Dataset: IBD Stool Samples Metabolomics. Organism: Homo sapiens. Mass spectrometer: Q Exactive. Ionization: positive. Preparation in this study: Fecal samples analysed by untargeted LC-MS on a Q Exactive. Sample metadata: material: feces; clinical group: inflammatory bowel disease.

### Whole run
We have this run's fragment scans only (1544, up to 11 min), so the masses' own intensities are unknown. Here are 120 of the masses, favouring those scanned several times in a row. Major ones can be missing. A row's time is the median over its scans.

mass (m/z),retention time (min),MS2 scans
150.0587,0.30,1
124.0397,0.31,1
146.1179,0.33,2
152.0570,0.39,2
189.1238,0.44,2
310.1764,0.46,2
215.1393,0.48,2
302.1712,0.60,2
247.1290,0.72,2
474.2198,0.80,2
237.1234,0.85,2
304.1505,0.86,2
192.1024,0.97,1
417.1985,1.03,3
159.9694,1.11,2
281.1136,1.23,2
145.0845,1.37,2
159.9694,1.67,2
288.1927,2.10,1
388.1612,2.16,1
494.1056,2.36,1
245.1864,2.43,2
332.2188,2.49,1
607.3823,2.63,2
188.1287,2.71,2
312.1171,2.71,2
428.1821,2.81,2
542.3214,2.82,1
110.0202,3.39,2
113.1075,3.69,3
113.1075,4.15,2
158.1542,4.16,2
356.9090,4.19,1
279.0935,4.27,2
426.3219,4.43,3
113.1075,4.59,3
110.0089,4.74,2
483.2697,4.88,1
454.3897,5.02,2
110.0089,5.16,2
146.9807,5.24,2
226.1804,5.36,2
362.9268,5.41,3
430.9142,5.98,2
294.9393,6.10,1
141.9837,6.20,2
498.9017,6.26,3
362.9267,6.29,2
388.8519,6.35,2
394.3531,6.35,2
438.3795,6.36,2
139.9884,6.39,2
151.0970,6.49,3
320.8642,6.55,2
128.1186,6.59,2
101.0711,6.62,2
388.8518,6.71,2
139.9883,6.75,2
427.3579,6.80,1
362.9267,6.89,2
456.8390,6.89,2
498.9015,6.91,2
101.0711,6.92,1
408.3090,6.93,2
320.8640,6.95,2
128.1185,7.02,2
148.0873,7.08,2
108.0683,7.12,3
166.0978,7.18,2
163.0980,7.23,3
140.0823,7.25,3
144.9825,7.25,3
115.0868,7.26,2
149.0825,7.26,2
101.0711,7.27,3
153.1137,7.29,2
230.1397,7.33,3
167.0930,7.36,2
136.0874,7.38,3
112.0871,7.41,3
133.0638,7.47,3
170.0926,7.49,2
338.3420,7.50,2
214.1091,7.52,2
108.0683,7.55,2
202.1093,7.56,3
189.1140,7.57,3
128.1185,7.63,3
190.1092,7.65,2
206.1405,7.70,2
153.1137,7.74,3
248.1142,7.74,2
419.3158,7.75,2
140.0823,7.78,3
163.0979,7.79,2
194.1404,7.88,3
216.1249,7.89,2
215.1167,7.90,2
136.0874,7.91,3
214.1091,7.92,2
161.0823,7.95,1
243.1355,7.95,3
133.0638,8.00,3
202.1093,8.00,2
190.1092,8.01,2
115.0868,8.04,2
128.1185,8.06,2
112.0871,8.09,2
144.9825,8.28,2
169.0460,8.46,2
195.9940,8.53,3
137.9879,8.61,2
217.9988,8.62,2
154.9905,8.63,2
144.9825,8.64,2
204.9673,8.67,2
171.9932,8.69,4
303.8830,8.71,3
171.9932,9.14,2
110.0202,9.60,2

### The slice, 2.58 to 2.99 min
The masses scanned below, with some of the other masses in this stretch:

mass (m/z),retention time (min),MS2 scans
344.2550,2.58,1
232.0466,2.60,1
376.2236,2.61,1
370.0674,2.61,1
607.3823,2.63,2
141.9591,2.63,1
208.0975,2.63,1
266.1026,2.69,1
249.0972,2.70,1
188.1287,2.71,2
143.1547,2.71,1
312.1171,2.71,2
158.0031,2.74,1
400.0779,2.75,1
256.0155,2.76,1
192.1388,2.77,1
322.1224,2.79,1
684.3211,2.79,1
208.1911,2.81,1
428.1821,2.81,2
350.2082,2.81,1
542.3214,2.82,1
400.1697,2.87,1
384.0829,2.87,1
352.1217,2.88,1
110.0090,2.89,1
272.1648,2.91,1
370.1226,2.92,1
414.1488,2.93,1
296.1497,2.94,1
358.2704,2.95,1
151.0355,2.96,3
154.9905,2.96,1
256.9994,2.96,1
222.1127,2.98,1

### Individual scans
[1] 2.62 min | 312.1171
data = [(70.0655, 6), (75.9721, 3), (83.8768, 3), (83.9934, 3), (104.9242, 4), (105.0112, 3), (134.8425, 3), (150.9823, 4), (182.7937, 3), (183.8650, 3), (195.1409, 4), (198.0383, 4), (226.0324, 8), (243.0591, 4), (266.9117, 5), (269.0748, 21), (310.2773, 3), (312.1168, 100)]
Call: Ion formula probably C17H18N3OS+. (p = 0.52).
Chance of each structure for C17H17N3OS [M+H]+:
  0.48 6-piperazin-1-ylbenzo[b][1,4]benzothiazepin-2-ol, Oc1ccc2c(c1)Sc1ccccc1C(N1CCNCC1)=N2
  0.52 other
Assigned peaks:
  70.0655 C4H8N+
  105.0112 C2H5N2OS+
  198.0383 C12H8NS+ loss of C5H10N2O
  226.0324 C13H8NOS+ loss of C4H10N2
  243.0591 C13H11N2OS+ loss of C4H7N
  269.0748 C15H13N2OS+ loss of C2H5N
  312.1168 precursor

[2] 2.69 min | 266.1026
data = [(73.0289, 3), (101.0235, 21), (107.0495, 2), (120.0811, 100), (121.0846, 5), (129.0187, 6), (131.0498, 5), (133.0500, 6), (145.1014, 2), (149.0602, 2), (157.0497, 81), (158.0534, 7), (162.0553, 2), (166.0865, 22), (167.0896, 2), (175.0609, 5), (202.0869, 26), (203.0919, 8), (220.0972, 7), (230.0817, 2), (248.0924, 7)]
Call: [M+H]+ of C13H15NO5, probably N-succinyl-phenylalanine, O=C(O)CCC(=O)NC(Cc1ccccc1)C(=O)O. (p = 0.71). Class: Carboxylic acids and derivatives.
Chance of each structure for C13H15NO5 [M+H]+:
  0.71 N-succinyl-phenylalanine, O=C(O)CCC(=O)NC(Cc1ccccc1)C(=O)O
  0.29 other
Assigned peaks:
  101.0235 C4H5O3+ (*C(=O)CCC(=O)O)
  120.0811 C8H10N+ phenylalanine immonium
  129.0187 C5H5O4+ loss of C8H11NO
  131.0498 C9H7O+ loss of C4H9NO4
  133.0500 C5H9O4+ loss of C8H7NO
  157.0497 C7H9O4+ loss of C6H7NO
  166.0865 C9H12NO2+ (*NC(Cc1ccccc1)C(=O)O)
  175.0609 C7H11O5+ loss of C6H5N
  202.0869 C12H12NO2+ loss of CH2O2 + H2O
  220.0972 C12H14NO3+ loss of CH2O2
  248.0924 C13H14NO4+ loss of H2O

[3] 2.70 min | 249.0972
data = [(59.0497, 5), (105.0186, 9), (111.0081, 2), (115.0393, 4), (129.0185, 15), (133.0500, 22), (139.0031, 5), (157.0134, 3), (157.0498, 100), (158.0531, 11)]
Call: C10H17O7+; most likely C10H16O7 as [M+H]+. No structure assigned. (p = 0.98). Class: Carboxylic acids and derivatives.
Chance of each structure for C10H16O7 [M+H]+:
  0.18 5-ethoxy-3-ethoxycarbonyl-3-hydroxy-5-oxopentanoic acid, CCOC(=O)CC(O)(CC(=O)O)C(=O)OCC
  0.16 CCOC(=O)CC(O)(CC(=O)OCC)C(=O)O
  0.66 other
Assigned peaks:
  59.0497 C3H7O+ loss of C7H10O6
  105.0186 C3H5O4+ loss of C7H12O3
  129.0185 C5H5O4+ loss of C5H12O3
  133.0500 C5H9O4+ loss of C5H8O3
  157.0498 C7H9O4+ loss of C3H8O3

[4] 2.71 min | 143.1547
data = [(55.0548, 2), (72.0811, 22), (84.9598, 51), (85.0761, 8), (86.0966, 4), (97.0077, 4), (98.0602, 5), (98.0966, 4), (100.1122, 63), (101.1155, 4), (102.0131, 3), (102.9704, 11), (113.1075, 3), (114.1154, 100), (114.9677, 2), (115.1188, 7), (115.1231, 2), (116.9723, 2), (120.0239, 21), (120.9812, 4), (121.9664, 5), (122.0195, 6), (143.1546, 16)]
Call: C8H19N2+; most likely C8H18N2 as [M+H]+. No structure assigned. (p = 0.74).
Assigned peaks:
  72.0811 C4H10N+ loss of C4H9N
  85.0761 C4H9N2+ loss of C4H10
  98.0966 C6H12N+ loss of C2H7N
  100.1122 C6H14N+ loss of C2H5N
  143.1546 precursor

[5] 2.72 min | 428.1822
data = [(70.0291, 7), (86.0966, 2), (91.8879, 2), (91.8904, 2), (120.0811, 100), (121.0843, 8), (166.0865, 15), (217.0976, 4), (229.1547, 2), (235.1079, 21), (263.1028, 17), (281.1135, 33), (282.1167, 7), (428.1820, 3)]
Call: [M+H]+ of C22H25N3O6; a weak lead is Phe-Asp-Phe, NC(Cc1ccccc1)C(=O)NC(CC(=O)O)C(=O)NC(Cc1ccccc1)C(=O)O or something close to it. (p = 0.65).
Assigned peaks:
  70.0291 C3H4NO+
  120.0811 C8H10N+
  166.0865 C9H12NO2+
  217.0976 C12H13N2O2+
  235.1079 C12H15N2O3+ loss of C10H11NO3
  263.1028 C13H15N2O4+ loss of C9H11NO2
  281.1135 C13H17N2O5+ loss of C9H9NO
  428.1820 precursor

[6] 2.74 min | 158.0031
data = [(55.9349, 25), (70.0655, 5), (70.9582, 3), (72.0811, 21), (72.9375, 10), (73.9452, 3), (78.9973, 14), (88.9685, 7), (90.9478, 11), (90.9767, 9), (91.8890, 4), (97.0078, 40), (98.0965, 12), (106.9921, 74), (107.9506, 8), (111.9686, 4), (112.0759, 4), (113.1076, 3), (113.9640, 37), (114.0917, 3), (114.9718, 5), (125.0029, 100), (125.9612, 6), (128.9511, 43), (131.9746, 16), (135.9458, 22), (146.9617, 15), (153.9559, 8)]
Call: No annotation.

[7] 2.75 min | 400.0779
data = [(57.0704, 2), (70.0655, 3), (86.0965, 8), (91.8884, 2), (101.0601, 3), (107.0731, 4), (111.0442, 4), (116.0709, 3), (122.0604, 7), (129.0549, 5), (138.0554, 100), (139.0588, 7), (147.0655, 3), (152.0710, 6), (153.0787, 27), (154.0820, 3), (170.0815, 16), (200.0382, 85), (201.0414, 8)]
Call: C16H16F2N3O5S+; most likely C16H15F2N3O5S as [M+H]+. No structure assigned. (p = 0.89). Class: Benzimidazoles.
Chance of each structure for C16H15F2N3O5S [M+H]+:
  0.47 COc1ccnc(CS(=O)(=O)c2nc3ccc(OC(F)F)cc3[nH]2)c1OC
  0.04 COc1ccnc(CS(=O)c2nc3ccc(OC(F)F)c(O)c3[nH]2)c1OC (in silico)
  0.03 COc1ccnc(CS(=O)c2nc3cc(O)c(OC(F)F)cc3[nH]2)c1OC (in silico)
  0.46 other
Assigned peaks:
  86.0965 C5H12N+
  111.0442 C6H7O2+
  129.0549 C6H9O3+
  152.0710 C8H10NO2+
  153.0787 C8H11NO2+•

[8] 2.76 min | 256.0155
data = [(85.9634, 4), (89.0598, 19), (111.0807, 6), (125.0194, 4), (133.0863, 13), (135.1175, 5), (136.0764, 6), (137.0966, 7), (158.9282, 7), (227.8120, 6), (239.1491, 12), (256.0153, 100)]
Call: No confident match or formula.

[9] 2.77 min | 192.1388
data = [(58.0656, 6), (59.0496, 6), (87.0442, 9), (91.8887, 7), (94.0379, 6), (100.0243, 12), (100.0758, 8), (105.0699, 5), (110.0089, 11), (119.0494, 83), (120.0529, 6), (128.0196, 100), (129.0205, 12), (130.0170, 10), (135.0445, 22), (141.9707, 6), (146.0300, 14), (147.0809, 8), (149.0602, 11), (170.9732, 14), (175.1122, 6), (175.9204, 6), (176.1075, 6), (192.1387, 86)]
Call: Ion formula probably C12H18NO+. Some main peaks are unassigned, so the spectrum may be mixed.

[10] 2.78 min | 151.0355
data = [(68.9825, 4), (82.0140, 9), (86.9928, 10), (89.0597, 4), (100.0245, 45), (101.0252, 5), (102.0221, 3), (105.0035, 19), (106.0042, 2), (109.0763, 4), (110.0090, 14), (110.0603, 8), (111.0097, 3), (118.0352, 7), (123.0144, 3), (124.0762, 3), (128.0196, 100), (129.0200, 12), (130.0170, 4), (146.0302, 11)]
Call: Likely magnesium adduct ion: MgC5H7N2O2+. (p = 0.79)

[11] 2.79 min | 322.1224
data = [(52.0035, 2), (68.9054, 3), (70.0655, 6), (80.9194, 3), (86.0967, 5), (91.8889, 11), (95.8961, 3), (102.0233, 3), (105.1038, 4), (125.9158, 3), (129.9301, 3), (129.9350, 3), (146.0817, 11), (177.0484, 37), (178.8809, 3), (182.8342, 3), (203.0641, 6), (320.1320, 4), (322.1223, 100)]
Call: Formula candidates: C15H20N3O3S+ 0.12. Small ions: 86.0967 C5H12N+, 70.0655 C4H8N+.

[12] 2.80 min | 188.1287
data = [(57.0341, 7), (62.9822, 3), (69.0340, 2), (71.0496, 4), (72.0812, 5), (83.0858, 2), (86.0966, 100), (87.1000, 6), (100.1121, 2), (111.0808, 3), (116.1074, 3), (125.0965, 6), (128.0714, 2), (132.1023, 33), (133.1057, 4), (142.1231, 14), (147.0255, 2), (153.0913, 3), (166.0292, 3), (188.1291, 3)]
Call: C9H18NO3+; most likely C9H17NO3 as [M+H]+. No structure assigned. (p = 0.96). Class: Carboxylic acids and derivatives.
Chance of each structure for C9H17NO3 [M+H]+:
  0.21 4-methyl-2-(propanoylamino)pentanoic acid, CCC(=O)NC(CC(C)C)C(=O)O
  0.79 other
Assigned peaks:
  57.0341 C3H5O+ loss of C6H13NO2
  72.0812 C4H10N+ loss of C5H8O3
  86.0966 C5H12N+ loss of C4H6O3
  125.0965 C8H13O+ loss of CH5NO2
  132.1023 C6H14NO2+ loss of C3H4O
  142.1231 C8H16NO+ loss of CH2O2
  188.1291 precursor

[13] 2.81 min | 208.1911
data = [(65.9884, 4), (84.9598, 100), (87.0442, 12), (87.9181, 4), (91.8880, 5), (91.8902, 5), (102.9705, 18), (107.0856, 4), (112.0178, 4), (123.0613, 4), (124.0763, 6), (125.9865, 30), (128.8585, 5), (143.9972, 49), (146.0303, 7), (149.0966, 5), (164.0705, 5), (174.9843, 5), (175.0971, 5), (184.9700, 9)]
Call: Ion formula probably C10H26NO3+. This ion alone may not settle the call. Some main peaks are unassigned, so the spectrum may be mixed.

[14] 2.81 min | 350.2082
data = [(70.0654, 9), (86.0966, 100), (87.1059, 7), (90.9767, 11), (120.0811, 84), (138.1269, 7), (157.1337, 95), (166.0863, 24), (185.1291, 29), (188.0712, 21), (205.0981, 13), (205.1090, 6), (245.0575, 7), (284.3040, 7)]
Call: [M+H]+ of C18H27N3O4; a weak lead is Ala-Leu-Phe, CC(C)CC(NC(=O)C(C)N)C(=O)NC(Cc1ccccc1)C(=O)O or something close to it. (p = 0.53). Class: Polypeptides.
Chance of each structure for C18H27N3O4 [M+H]+:
  0.40 Ala-Leu-Phe, CC(C)CC(NC(=O)C(C)N)C(=O)NC(Cc1ccccc1)C(=O)O
  0.04 Ala-Ile-Phe, CCC(C)C(NC(=O)C(C)N)C(=O)NC(Cc1ccccc1)C(=O)O
  0.03 Ala-Phe-Leu, CC(C)CC(NC(=O)C(Cc1ccccc1)NC(=O)C(C)N)C(=O)O
  0.53 other
Assigned peaks:
  70.0654 C4H8N+
  86.0966 C5H12N+
  120.0811 C8H10N+
  157.1337 C8H17N2O+ loss of C10H11NO3
  166.0863 C9H12NO2+ loss of C9H16N2O2
  185.1291 C9H17N2O2+ loss of C9H11NO2
  188.0712 C11H10NO2+ loss of C7H18N2O2
  205.0981 C11H13N2O2+ loss of C7H15NO2

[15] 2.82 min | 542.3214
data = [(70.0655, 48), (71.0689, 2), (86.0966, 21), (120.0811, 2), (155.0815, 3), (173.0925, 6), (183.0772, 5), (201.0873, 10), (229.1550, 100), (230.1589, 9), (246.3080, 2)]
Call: Ion formula probably C25H44N5O8+. (p = 0.90).
Assigned peaks:
  70.0655 C4H8N+
  86.0966 C5H12N+
  173.0925 C7H13N2O3+
  183.0772 C8H11N2O3+
  201.0873 C8H13N2O4+
  229.1550 C11H21N2O3+

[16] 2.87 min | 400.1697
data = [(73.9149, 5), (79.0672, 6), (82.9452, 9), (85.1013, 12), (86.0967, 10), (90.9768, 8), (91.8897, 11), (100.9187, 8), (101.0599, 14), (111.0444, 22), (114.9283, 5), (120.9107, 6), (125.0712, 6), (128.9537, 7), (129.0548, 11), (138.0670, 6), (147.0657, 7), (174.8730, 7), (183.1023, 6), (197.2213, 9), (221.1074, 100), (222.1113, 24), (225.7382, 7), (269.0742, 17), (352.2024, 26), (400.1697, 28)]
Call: Quetiapine Sulfoxide, [O-][S+]1c2ccccc2N=C(N2CCN(CCOCCO)CC2)c2ccccc21; C21H25N3O3S, [M+H]+. No standard was run. (p = 0.92).
Chance of each structure for C21H25N3O3S [M+H]+:
  0.92 Quetiapine Sulfoxide, [O-][S+]1c2ccccc2N=C(N2CCN(CCOCCO)CC2)c2ccccc21
  0.08 other
Assigned peaks:
  85.1013 C6H13+
  86.0967 C5H12N+
  101.0599 C5H9O2+
  111.0444 C6H7O2+
  125.0712 C6H9N2O+
  129.0548 C6H9O3+
  138.0670 C6H8N3O+
  183.1023 C10H15O3+
  221.1074 C15H13N2+ loss of C6H13NO3S
  269.0742 C15H13N2OS+ loss of C6H13NO2
  352.2024 C21H26N3O2+ loss of OS
  400.1697 precursor

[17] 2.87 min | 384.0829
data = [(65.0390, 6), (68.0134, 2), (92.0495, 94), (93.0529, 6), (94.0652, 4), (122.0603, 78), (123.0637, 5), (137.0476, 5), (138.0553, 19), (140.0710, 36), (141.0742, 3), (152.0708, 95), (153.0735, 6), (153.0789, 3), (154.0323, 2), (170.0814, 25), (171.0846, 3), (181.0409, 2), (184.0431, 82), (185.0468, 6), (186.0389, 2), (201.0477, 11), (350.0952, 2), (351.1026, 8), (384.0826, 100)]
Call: C16H16F2N3O4S+; most likely C16H15F2N3O4S as [M+H]+. No structure assigned. (p = 0.92). Class: Benzimidazoles.
Chance of each structure for C16H15F2N3O4S [M+H]+:
  0.16 COc1ccnc(CSn2cnc3c2CCC2=C3OC(F)(F)O2)c1OC
  0.09 COc1ccnc(CSc2nc3cc(OC(F)F)c(O)cc3[nH]2)c1OC (in silico)
  0.04 Pantoprazole, COc1ccnc(CS(=O)c2nc3cc(OC(F)F)ccc3[nH]2)c1OC
  0.71 other
Assigned peaks:
  92.0495 C6H6N+
  94.0652 C6H8N+
  122.0603 C7H8NO+
  138.0553 C7H8NO2+
  140.0710 C7H10NO2+
  152.0708 C8H10NO2+
  184.0431 C8H10NO2S+
  384.0826 precursor

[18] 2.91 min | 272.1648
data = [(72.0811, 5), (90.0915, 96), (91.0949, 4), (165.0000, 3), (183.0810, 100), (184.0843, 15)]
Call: C17H22NO2+; most likely C17H21NO2 as [M+H]+. No structure assigned. (p = 0.95). Class: Benzene and substituted derivatives.
Chance of each structure for C17H21NO2 [M+H]+:
  0.17 CN(C)CCOC(c1ccccc1)c1ccccc1O (in silico)
  0.83 other
Assigned peaks:
  72.0811 C4H10N+
  90.0915 C4H12NO+ loss of C13H10O
  183.0810 C13H11O+ loss of C4H11NO

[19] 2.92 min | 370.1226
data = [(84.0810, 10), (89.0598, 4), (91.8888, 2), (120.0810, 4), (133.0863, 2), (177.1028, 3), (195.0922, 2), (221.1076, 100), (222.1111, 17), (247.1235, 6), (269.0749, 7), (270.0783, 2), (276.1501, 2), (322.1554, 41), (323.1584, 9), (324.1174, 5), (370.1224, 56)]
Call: C19H20N3O3S+; most likely C19H19N3O3S as [M+H]+. No structure assigned. (p = 0.96). Class: Benzothiazepines.
Chance of each structure for C19H19N3O3S [M+H]+:
  0.22 O=C(O)CN1CCN(C2=Nc3ccccc3S(=O)c3ccccc32)CC1 (in silico)
  0.78 other
Assigned peaks:
  84.0810 C5H10N+
  221.1076 C15H13N2+ loss of C4H7NO3S
  247.1235 C17H15N2+ loss of C2H5NO3S
  269.0749 C15H13N2OS+ loss of C4H7NO2
  322.1554 C19H20N3O2+ loss of OS
  324.1174 C18H18N3OS+ loss of CH2O2
  370.1224 precursor

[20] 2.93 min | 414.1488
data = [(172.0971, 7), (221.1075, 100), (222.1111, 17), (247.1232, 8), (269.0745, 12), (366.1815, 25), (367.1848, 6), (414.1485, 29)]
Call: C21H24N3O4S+; most likely C21H23N3O4S as [M+H]+. No structure assigned. (p = 0.96). Class: Benzothiazepines.
Chance of each structure for C21H23N3O4S [M+H]+:
  0.20 O=C(O)COCCN1CCN(C2=Nc3ccccc3S(=O)c3ccccc32)CC1 (in silico)
  0.80 other
Assigned peaks:
  172.0971 C8H14NO3+
  221.1075 C15H13N2+ loss of C6H11NO4S
  247.1232 C17H15N2+ loss of C4H9NO4S
  269.0745 C15H13N2OS+ loss of C6H11NO3
  366.1815 C21H24N3O3+ loss of OS
  414.1485 precursor

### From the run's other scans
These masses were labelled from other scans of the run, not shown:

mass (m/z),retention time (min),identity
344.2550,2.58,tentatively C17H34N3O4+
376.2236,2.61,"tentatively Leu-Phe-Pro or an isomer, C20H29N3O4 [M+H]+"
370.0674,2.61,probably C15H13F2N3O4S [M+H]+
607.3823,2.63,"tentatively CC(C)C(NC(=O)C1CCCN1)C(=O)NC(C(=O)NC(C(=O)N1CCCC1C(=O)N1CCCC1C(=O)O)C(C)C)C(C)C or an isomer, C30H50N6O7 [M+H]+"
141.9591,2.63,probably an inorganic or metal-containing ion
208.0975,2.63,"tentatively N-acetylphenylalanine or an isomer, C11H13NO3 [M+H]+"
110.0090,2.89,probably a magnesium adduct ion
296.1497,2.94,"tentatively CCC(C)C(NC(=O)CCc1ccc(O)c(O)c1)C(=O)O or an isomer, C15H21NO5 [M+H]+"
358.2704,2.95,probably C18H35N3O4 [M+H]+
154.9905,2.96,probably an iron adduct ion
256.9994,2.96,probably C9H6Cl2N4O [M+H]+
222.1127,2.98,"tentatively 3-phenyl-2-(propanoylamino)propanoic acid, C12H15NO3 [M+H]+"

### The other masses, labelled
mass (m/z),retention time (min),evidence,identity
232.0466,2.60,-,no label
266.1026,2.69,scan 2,"likely N-succinyl-phenylalanine, C13H15NO5 [M+H]+"
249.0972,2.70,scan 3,probably C10H16O7 [M+H]+
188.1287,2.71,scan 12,probably C9H17NO3 [M+H]+
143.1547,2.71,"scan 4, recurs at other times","probably C8H18N2 [M+H]+ (perhaps background, or a peak's tail)"
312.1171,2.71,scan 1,tentatively C17H18N3OS+
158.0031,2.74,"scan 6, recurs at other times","no label (perhaps background, or a peak's tail)"
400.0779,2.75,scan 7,probably C16H15F2N3O5S [M+H]+
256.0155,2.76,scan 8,no label
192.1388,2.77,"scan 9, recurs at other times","tentatively C12H18NO+ (the spectrum may be mixed) (perhaps background, or a peak's tail)"
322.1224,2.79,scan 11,no label
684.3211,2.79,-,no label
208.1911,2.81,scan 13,tentatively C10H26NO3+ (the spectrum may be mixed)
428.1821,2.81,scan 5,"tentatively Phe-Asp-Phe or an isomer, C22H25N3O6 [M+H]+"
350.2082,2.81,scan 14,"tentatively Ala-Leu-Phe or an isomer, C18H27N3O4 [M+H]+"
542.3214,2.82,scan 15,tentatively C25H44N5O8+
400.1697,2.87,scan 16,"Quetiapine Sulfoxide, C21H25N3O3S [M+H]+"
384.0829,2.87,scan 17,probably C16H15F2N3O4S [M+H]+
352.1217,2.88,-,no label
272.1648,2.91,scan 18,probably C17H21NO2 [M+H]+
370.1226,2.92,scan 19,probably C19H19N3O3S [M+H]+
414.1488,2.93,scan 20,probably C21H23N3O4S [M+H]+
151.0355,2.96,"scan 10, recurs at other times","probably a magnesium adduct ion (perhaps background, or a peak's tail)"